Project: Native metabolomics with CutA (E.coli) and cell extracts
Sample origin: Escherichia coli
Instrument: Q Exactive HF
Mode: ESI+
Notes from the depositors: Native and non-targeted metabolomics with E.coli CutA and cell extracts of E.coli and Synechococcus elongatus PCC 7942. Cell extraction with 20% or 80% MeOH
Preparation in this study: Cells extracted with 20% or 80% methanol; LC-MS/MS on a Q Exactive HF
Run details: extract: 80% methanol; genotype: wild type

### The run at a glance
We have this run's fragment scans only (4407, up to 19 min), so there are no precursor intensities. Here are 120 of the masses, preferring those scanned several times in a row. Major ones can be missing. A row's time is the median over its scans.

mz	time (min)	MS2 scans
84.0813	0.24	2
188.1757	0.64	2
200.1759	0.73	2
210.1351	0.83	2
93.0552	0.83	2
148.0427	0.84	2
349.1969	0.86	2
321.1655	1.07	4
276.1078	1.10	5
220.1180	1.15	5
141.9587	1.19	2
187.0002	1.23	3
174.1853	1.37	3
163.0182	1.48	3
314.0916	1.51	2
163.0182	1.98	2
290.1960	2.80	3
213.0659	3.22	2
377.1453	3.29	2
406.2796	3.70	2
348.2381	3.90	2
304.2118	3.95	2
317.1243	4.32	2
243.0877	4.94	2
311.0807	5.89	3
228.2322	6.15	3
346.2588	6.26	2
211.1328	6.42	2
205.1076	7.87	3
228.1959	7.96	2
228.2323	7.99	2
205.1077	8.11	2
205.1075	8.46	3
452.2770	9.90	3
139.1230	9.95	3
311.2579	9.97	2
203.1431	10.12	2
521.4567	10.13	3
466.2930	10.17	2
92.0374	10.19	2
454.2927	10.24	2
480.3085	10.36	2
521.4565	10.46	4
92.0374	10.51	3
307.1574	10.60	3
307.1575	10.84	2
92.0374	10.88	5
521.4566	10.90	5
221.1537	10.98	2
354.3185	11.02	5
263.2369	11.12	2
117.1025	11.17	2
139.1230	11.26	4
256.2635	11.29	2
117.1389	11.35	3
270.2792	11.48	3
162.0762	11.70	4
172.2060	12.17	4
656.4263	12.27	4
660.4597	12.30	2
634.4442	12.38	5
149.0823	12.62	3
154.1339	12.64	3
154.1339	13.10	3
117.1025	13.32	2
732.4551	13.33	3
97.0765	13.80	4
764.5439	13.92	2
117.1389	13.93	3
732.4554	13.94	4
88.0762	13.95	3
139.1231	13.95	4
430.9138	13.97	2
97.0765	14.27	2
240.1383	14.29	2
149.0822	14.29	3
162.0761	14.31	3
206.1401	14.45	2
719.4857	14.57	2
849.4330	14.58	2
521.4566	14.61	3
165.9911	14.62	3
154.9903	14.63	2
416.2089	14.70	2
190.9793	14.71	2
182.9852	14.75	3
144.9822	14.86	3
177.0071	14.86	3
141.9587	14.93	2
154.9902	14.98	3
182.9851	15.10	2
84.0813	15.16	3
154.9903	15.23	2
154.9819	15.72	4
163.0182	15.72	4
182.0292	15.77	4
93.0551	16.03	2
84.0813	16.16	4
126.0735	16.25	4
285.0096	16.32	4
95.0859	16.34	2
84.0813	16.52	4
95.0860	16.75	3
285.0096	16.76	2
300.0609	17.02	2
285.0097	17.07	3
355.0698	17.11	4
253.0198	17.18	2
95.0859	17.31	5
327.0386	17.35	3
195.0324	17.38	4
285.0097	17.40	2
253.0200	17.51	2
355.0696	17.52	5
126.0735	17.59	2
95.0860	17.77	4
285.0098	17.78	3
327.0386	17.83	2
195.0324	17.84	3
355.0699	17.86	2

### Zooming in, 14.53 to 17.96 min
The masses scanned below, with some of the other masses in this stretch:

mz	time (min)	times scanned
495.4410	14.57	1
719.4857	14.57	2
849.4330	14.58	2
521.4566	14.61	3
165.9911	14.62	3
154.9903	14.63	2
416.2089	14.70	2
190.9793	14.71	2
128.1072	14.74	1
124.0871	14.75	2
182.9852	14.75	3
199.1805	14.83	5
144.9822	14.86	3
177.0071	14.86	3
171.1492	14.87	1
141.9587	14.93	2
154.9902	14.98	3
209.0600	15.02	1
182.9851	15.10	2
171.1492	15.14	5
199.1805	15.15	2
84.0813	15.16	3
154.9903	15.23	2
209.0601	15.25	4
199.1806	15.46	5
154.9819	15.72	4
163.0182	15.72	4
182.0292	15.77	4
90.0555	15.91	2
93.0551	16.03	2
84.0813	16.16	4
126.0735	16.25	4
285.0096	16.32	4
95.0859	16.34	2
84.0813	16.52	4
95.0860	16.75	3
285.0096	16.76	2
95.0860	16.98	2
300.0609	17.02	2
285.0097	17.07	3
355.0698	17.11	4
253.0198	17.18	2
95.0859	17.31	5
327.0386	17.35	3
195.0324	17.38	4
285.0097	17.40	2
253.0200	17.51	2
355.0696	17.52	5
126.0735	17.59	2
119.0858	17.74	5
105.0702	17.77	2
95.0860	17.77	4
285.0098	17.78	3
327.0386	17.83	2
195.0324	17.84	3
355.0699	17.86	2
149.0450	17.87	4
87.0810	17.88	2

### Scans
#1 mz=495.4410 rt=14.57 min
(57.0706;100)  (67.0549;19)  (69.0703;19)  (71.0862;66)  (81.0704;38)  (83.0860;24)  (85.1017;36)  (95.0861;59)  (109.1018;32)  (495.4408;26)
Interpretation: Tentative composition C31H59O4+.
Peak formulas, by exact mass:
m/z 57.0706 C4H9+
m/z 67.0549 C5H7+
m/z 69.0703 C5H9+
m/z 71.0862 C5H11+
m/z 81.0704 C6H9+
m/z 83.0860 C6H11+
m/z 85.1017 C6H13+
m/z 95.0861 C7H11+
m/z 109.1018 C8H13+
m/z 495.4408 C31H59O4+ precursor

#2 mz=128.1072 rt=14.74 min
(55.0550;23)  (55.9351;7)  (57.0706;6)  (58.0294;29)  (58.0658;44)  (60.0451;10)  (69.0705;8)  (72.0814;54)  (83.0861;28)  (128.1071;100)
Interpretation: Ion formula C7H14NO+; adduct and structure open.
Peak formulas, by exact mass:
m/z 55.0550 C4H7+ (loss of C3H7NO)
m/z 57.0706 C4H9+ (loss of C3H5NO)
m/z 58.0294 C2H4NO+ (loss of C5H10)
m/z 58.0658 C3H8N+ (loss of C4H6O)
m/z 60.0451 C2H6NO+ (loss of C5H8)
m/z 69.0705 C5H9+ (loss of C2H5NO)
m/z 72.0814 C4H10N+ (loss of C3H4O)
m/z 83.0861 C6H11+ (loss of CH3NO)
m/z 128.1071 C7H14NO+ precursor

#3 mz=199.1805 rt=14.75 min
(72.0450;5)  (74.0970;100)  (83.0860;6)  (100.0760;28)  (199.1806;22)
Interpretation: Likely formula C11H22N2O ([M+H]+, ion C11H23N2O+). Class: Organic carbonic acids and derivatives.
Structure candidates for C11H22N2O [M+H]+, most likely first:
3-cyclohexyl-1,1-diethylurea, CCN(CC)C(=O)NC1CCCCC1, p=0.20
something else, p=0.80
Peak formulas, by exact mass:
m/z 72.0450 C3H6NO+ (loss of C8H17N)
m/z 74.0970 C4H12N+ (loss of C7H11NO)
m/z 83.0860 C6H11+ (loss of C5H12N2O)
m/z 100.0760 C5H10NO+ (loss of C6H13N)
m/z 199.1806 C11H23N2O+ precursor

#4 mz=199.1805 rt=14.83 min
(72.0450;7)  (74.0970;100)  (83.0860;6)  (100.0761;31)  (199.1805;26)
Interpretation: Likely formula C11H22N2O ([M+H]+, ion C11H23N2O+). Class: Organic carbonic acids and derivatives.
Structure candidates for C11H22N2O [M+H]+, most likely first:
3-cyclohexyl-1,1-diethylurea, CCN(CC)C(=O)NC1CCCCC1, p=0.20
something else, p=0.80
Peak formulas, by exact mass:
m/z 72.0450 C3H6NO+ (loss of C8H17N)
m/z 74.0970 C4H12N+ (loss of C7H11NO)
m/z 83.0860 C6H11+ (loss of C5H12N2O)
m/z 100.0761 C5H10NO+ (loss of C6H13N)
m/z 199.1805 C11H23N2O+ precursor

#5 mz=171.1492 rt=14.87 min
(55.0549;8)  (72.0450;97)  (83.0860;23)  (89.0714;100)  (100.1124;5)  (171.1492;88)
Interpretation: Likely formula C9H18N2O ([M+H]+, ion C9H19N2O+).
Structure candidates for C9H18N2O [M+H]+, most likely first:
3-Cyclohexyl-1,1-dimethylurea, CN(C)C(=O)NC1CCCCC1, p=0.28
something else, p=0.72
Peak formulas, by exact mass:
m/z 55.0549 C4H7+ (loss of C5H12N2O)
m/z 72.0450 C3H6NO+ (loss of C6H13N)
m/z 83.0860 C6H11+ (loss of C3H8N2O)
m/z 89.0714 C3H9N2O+ (loss of C6H10)
m/z 100.1124 C6H14N+ (loss of C3H5NO)
m/z 171.1492 C9H19N2O+ precursor

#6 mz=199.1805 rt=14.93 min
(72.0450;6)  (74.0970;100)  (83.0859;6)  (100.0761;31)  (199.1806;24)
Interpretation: Likely formula C11H22N2O ([M+H]+, ion C11H23N2O+). Class: Organic carbonic acids and derivatives.
Structure candidates for C11H22N2O [M+H]+, most likely first:
3-cyclohexyl-1,1-diethylurea, CCN(CC)C(=O)NC1CCCCC1, p=0.20
something else, p=0.80
Peak formulas, by exact mass:
m/z 72.0450 C3H6NO+ (loss of C8H17N)
m/z 74.0970 C4H12N+ (loss of C7H11NO)
m/z 83.0859 C6H11+ (loss of C5H12N2O)
m/z 100.0761 C5H10NO+ (loss of C6H13N)
m/z 199.1806 C11H23N2O+ precursor

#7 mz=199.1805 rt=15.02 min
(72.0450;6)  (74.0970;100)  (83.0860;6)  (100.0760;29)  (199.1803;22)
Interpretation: Likely formula C11H22N2O ([M+H]+, ion C11H23N2O+). Class: Organic carbonic acids and derivatives.
Structure candidates for C11H22N2O [M+H]+, most likely first:
3-cyclohexyl-1,1-diethylurea, CCN(CC)C(=O)NC1CCCCC1, p=0.20
something else, p=0.80
Peak formulas, by exact mass:
m/z 72.0450 C3H6NO+ (loss of C8H17N)
m/z 74.0970 C4H12N+ (loss of C7H11NO)
m/z 83.0860 C6H11+ (loss of C5H12N2O)
m/z 100.0760 C5H10NO+ (loss of C6H13N)
m/z 199.1803 C11H23N2O+ precursor

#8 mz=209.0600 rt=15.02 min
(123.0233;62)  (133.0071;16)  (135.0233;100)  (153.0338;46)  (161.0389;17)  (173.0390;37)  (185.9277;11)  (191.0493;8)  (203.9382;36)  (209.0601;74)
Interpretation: The ion is best explained as C14H9O2+.

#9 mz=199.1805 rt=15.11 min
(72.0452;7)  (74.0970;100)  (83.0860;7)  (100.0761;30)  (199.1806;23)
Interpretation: Likely formula C11H22N2O ([M+H]+, ion C11H23N2O+). Class: Organic carbonic acids and derivatives.
Structure candidates for C11H22N2O [M+H]+, most likely first:
3-cyclohexyl-1,1-diethylurea, CCN(CC)C(=O)NC1CCCCC1, p=0.20
something else, p=0.80
Peak formulas, by exact mass:
m/z 72.0452 C3H6NO+ (loss of C8H17N)
m/z 74.0970 C4H12N+ (loss of C7H11NO)
m/z 83.0860 C6H11+ (loss of C5H12N2O)
m/z 100.0761 C5H10NO+ (loss of C6H13N)
m/z 199.1806 C11H23N2O+ precursor

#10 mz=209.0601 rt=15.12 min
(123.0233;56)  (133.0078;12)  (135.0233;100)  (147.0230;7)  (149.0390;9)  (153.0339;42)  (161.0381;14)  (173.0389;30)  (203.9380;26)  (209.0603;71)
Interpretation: Precursor ion composition C14H9O2+; no structure assigned.

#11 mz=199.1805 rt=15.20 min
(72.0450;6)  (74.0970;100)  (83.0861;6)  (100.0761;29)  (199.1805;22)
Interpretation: Likely formula C11H22N2O ([M+H]+, ion C11H23N2O+). Class: Organic carbonic acids and derivatives.
Structure candidates for C11H22N2O [M+H]+, most likely first:
3-cyclohexyl-1,1-diethylurea, CCN(CC)C(=O)NC1CCCCC1, p=0.20
something else, p=0.80
Peak formulas, by exact mass:
m/z 72.0450 C3H6NO+ (loss of C8H17N)
m/z 74.0970 C4H12N+ (loss of C7H11NO)
m/z 83.0861 C6H11+ (loss of C5H12N2O)
m/z 100.0761 C5H10NO+ (loss of C6H13N)
m/z 199.1805 C11H23N2O+ precursor

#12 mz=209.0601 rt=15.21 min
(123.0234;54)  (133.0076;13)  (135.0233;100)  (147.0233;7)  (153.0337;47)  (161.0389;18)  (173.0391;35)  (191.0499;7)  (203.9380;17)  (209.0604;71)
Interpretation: Precursor ion composition C14H9O2+; no structure assigned.

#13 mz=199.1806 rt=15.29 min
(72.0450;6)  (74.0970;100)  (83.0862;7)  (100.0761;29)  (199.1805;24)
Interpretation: Likely formula C11H22N2O ([M+H]+, ion C11H23N2O+). Class: Organic carbonic acids and derivatives.
Structure candidates for C11H22N2O [M+H]+, most likely first:
3-cyclohexyl-1,1-diethylurea, CCN(CC)C(=O)NC1CCCCC1, p=0.20
something else, p=0.80
Peak formulas, by exact mass:
m/z 72.0450 C3H6NO+ (loss of C8H17N)
m/z 74.0970 C4H12N+ (loss of C7H11NO)
m/z 83.0862 C6H11+ (loss of C5H12N2O)
m/z 100.0761 C5H10NO+ (loss of C6H13N)
m/z 199.1805 C11H23N2O+ precursor

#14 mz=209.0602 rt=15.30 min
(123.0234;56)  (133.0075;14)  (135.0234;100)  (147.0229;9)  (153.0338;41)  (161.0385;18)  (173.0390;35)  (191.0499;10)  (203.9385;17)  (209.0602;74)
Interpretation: Precursor ion composition C14H9O2+; no structure assigned.

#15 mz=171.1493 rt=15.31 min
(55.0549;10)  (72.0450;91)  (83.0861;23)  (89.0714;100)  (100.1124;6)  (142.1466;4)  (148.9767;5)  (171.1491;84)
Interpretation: Likely formula C9H18N2O ([M+H]+, ion C9H19N2O+).
Structure candidates for C9H18N2O [M+H]+, most likely first:
3-Cyclohexyl-1,1-dimethylurea, CN(C)C(=O)NC1CCCCC1, p=0.28
something else, p=0.72
Peak formulas, by exact mass:
m/z 55.0549 C4H7+ (loss of C5H12N2O)
m/z 72.0450 C3H6NO+ (loss of C6H13N)
m/z 83.0861 C6H11+ (loss of C3H8N2O)
m/z 89.0714 C3H9N2O+ (loss of C6H10)
m/z 100.1124 C6H14N+ (loss of C3H5NO)
m/z 171.1491 C9H19N2O+ precursor

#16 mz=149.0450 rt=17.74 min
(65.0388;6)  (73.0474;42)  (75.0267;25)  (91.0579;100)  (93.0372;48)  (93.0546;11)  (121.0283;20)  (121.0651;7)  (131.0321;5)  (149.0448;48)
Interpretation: By mass alone: 93.0546 C3H9O3+.

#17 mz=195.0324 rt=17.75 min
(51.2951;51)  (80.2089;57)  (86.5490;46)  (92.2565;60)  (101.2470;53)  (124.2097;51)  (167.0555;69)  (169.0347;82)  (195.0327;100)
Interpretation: Likely siloxane background ion.

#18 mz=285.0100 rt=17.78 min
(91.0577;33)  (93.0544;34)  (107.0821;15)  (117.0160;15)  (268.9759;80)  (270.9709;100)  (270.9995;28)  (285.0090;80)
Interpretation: Likely inorganic or metal-containing ion.

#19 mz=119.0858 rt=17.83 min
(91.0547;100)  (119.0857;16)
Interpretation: Tentative composition C9H11+.
Peak formulas, by exact mass:
m/z 91.0547 C7H7+ (loss of C2H4)
m/z 119.0857 C9H11+ precursor

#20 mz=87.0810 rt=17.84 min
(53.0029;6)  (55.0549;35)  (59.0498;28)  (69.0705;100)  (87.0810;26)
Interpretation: Likely formula C5H10O ([M+H]+, ion C5H11O+).
Structure candidates for C5H10O [M+H]+, most likely first:
Pentanal, CCCCC=O, p=0.20
Cyclopentanol, OC1CCCC1, p=0.06
1-Penten-3-ol, C=CC(O)CC, p=0.05
Tetrahydropyran, C1CCOCC1, p=0.05
something else, p=0.64
Peak formulas, by exact mass:
m/z 55.0549 C4H7+ (loss of CH4O)
m/z 59.0498 C3H7O+ (loss of C2H4)
m/z 69.0705 C5H9+ (loss of H2O)
m/z 87.0810 C5H11O+ precursor

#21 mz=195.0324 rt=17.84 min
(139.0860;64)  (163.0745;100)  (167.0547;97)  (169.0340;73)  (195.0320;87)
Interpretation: Likely siloxane background ion. This scan alone may not settle the call.

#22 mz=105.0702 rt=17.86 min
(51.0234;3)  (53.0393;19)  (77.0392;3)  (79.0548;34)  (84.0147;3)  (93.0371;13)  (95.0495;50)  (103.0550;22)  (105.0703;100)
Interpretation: Ion formula C8H9+; adduct and structure open.

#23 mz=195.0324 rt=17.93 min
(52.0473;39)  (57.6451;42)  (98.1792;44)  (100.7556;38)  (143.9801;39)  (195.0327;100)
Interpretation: Likely siloxane background ion. This scan alone may not settle the call.

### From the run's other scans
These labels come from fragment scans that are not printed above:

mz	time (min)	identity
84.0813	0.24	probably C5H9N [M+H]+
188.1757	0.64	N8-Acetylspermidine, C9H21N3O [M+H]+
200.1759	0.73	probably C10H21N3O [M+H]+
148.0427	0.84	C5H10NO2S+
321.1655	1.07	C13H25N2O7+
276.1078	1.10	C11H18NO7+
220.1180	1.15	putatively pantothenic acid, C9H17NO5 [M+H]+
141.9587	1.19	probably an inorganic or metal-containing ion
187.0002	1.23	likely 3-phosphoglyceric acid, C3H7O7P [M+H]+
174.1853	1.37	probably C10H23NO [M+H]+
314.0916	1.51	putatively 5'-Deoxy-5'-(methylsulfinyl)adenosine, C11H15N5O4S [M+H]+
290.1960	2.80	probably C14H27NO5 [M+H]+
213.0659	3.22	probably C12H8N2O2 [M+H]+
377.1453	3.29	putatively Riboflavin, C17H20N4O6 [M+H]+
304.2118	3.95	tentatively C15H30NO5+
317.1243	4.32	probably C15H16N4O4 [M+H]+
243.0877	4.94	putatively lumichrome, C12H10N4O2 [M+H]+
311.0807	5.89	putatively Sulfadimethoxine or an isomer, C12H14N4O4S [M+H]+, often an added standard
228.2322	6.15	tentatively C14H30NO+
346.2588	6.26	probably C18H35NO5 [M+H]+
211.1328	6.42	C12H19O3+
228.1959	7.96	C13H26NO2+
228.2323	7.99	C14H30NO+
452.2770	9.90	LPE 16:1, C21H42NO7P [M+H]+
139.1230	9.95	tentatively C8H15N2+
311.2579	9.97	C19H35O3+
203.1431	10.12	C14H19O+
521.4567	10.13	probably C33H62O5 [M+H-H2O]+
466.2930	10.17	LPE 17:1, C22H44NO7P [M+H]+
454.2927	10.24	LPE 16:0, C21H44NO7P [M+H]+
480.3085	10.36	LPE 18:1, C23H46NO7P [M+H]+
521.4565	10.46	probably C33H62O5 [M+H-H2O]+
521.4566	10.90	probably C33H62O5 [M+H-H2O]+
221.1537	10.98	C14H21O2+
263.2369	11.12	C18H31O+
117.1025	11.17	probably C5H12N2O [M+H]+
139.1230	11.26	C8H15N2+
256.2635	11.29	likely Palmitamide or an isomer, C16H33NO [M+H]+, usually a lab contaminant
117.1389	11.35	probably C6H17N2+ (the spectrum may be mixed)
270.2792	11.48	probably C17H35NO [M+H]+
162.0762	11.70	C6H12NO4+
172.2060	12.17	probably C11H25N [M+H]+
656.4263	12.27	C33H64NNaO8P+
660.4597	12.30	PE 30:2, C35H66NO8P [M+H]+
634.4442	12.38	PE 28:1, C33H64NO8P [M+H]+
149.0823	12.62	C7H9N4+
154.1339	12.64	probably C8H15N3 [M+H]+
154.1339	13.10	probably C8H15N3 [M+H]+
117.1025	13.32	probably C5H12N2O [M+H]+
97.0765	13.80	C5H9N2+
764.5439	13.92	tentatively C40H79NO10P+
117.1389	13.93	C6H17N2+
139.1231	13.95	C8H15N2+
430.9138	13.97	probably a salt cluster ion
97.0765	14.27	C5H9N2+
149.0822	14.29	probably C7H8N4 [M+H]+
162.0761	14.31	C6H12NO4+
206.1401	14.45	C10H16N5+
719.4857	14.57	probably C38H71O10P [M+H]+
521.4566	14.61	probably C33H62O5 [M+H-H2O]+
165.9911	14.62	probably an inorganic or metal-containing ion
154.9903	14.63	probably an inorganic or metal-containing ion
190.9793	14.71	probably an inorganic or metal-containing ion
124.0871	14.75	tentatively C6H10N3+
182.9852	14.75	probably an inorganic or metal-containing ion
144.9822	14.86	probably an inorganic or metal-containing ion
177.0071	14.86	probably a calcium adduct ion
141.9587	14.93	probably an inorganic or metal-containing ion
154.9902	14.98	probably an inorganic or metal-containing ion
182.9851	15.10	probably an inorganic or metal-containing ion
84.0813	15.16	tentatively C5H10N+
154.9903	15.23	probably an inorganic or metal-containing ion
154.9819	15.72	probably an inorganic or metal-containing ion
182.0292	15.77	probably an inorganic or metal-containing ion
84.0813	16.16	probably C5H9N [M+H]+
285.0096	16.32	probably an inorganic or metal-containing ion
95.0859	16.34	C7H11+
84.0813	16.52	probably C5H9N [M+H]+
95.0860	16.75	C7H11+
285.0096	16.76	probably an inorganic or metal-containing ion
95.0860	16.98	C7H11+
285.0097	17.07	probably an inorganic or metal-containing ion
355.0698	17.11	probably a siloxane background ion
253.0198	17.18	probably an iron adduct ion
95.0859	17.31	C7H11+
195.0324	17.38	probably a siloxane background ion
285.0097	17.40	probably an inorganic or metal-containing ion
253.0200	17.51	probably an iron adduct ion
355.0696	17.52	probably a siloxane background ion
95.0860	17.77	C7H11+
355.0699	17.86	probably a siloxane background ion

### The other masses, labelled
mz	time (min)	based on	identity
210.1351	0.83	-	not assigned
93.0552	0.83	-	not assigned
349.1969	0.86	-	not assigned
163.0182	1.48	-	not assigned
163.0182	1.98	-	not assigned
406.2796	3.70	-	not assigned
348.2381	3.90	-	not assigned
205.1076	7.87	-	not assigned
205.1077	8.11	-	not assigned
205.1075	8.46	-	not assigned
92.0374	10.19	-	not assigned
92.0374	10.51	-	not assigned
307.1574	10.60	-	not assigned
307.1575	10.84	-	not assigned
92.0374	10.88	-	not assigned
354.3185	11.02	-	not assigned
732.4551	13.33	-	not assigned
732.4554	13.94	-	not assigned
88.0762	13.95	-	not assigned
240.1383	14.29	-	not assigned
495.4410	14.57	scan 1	tentatively C31H59O4+
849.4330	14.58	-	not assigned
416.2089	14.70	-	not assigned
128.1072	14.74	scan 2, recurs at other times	C7H14NO+ (perhaps background, or a peak's tail)
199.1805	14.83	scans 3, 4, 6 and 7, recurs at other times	probably C11H22N2O [M+H]+ (perhaps background, or a peak's tail)
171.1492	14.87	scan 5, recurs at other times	probably C9H18N2O [M+H]+ (perhaps background, or a peak's tail)
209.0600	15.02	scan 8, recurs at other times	C14H9O2+ (perhaps background, or a peak's tail)
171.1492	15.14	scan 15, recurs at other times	probably C9H18N2O [M+H]+ (perhaps background, or a peak's tail)
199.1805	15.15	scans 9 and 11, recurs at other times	probably C11H22N2O [M+H]+ (perhaps background, or a peak's tail)
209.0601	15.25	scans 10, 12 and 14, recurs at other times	C14H9O2+ (perhaps background, or a peak's tail)
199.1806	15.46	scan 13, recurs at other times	probably C11H22N2O [M+H]+ (perhaps background, or a peak's tail)
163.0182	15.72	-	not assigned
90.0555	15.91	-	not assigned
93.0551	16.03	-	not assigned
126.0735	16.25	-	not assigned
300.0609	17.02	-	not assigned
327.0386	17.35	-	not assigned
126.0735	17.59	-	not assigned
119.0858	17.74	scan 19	tentatively C9H11+
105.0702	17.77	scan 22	probably C8H9+
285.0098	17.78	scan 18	probably an inorganic or metal-containing ion
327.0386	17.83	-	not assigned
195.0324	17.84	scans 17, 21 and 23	probably a siloxane background ion
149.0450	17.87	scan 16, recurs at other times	not assigned (perhaps background, or a peak's tail)
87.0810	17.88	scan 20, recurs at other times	probably C5H10O [M+H]+ (perhaps background, or a peak's tail)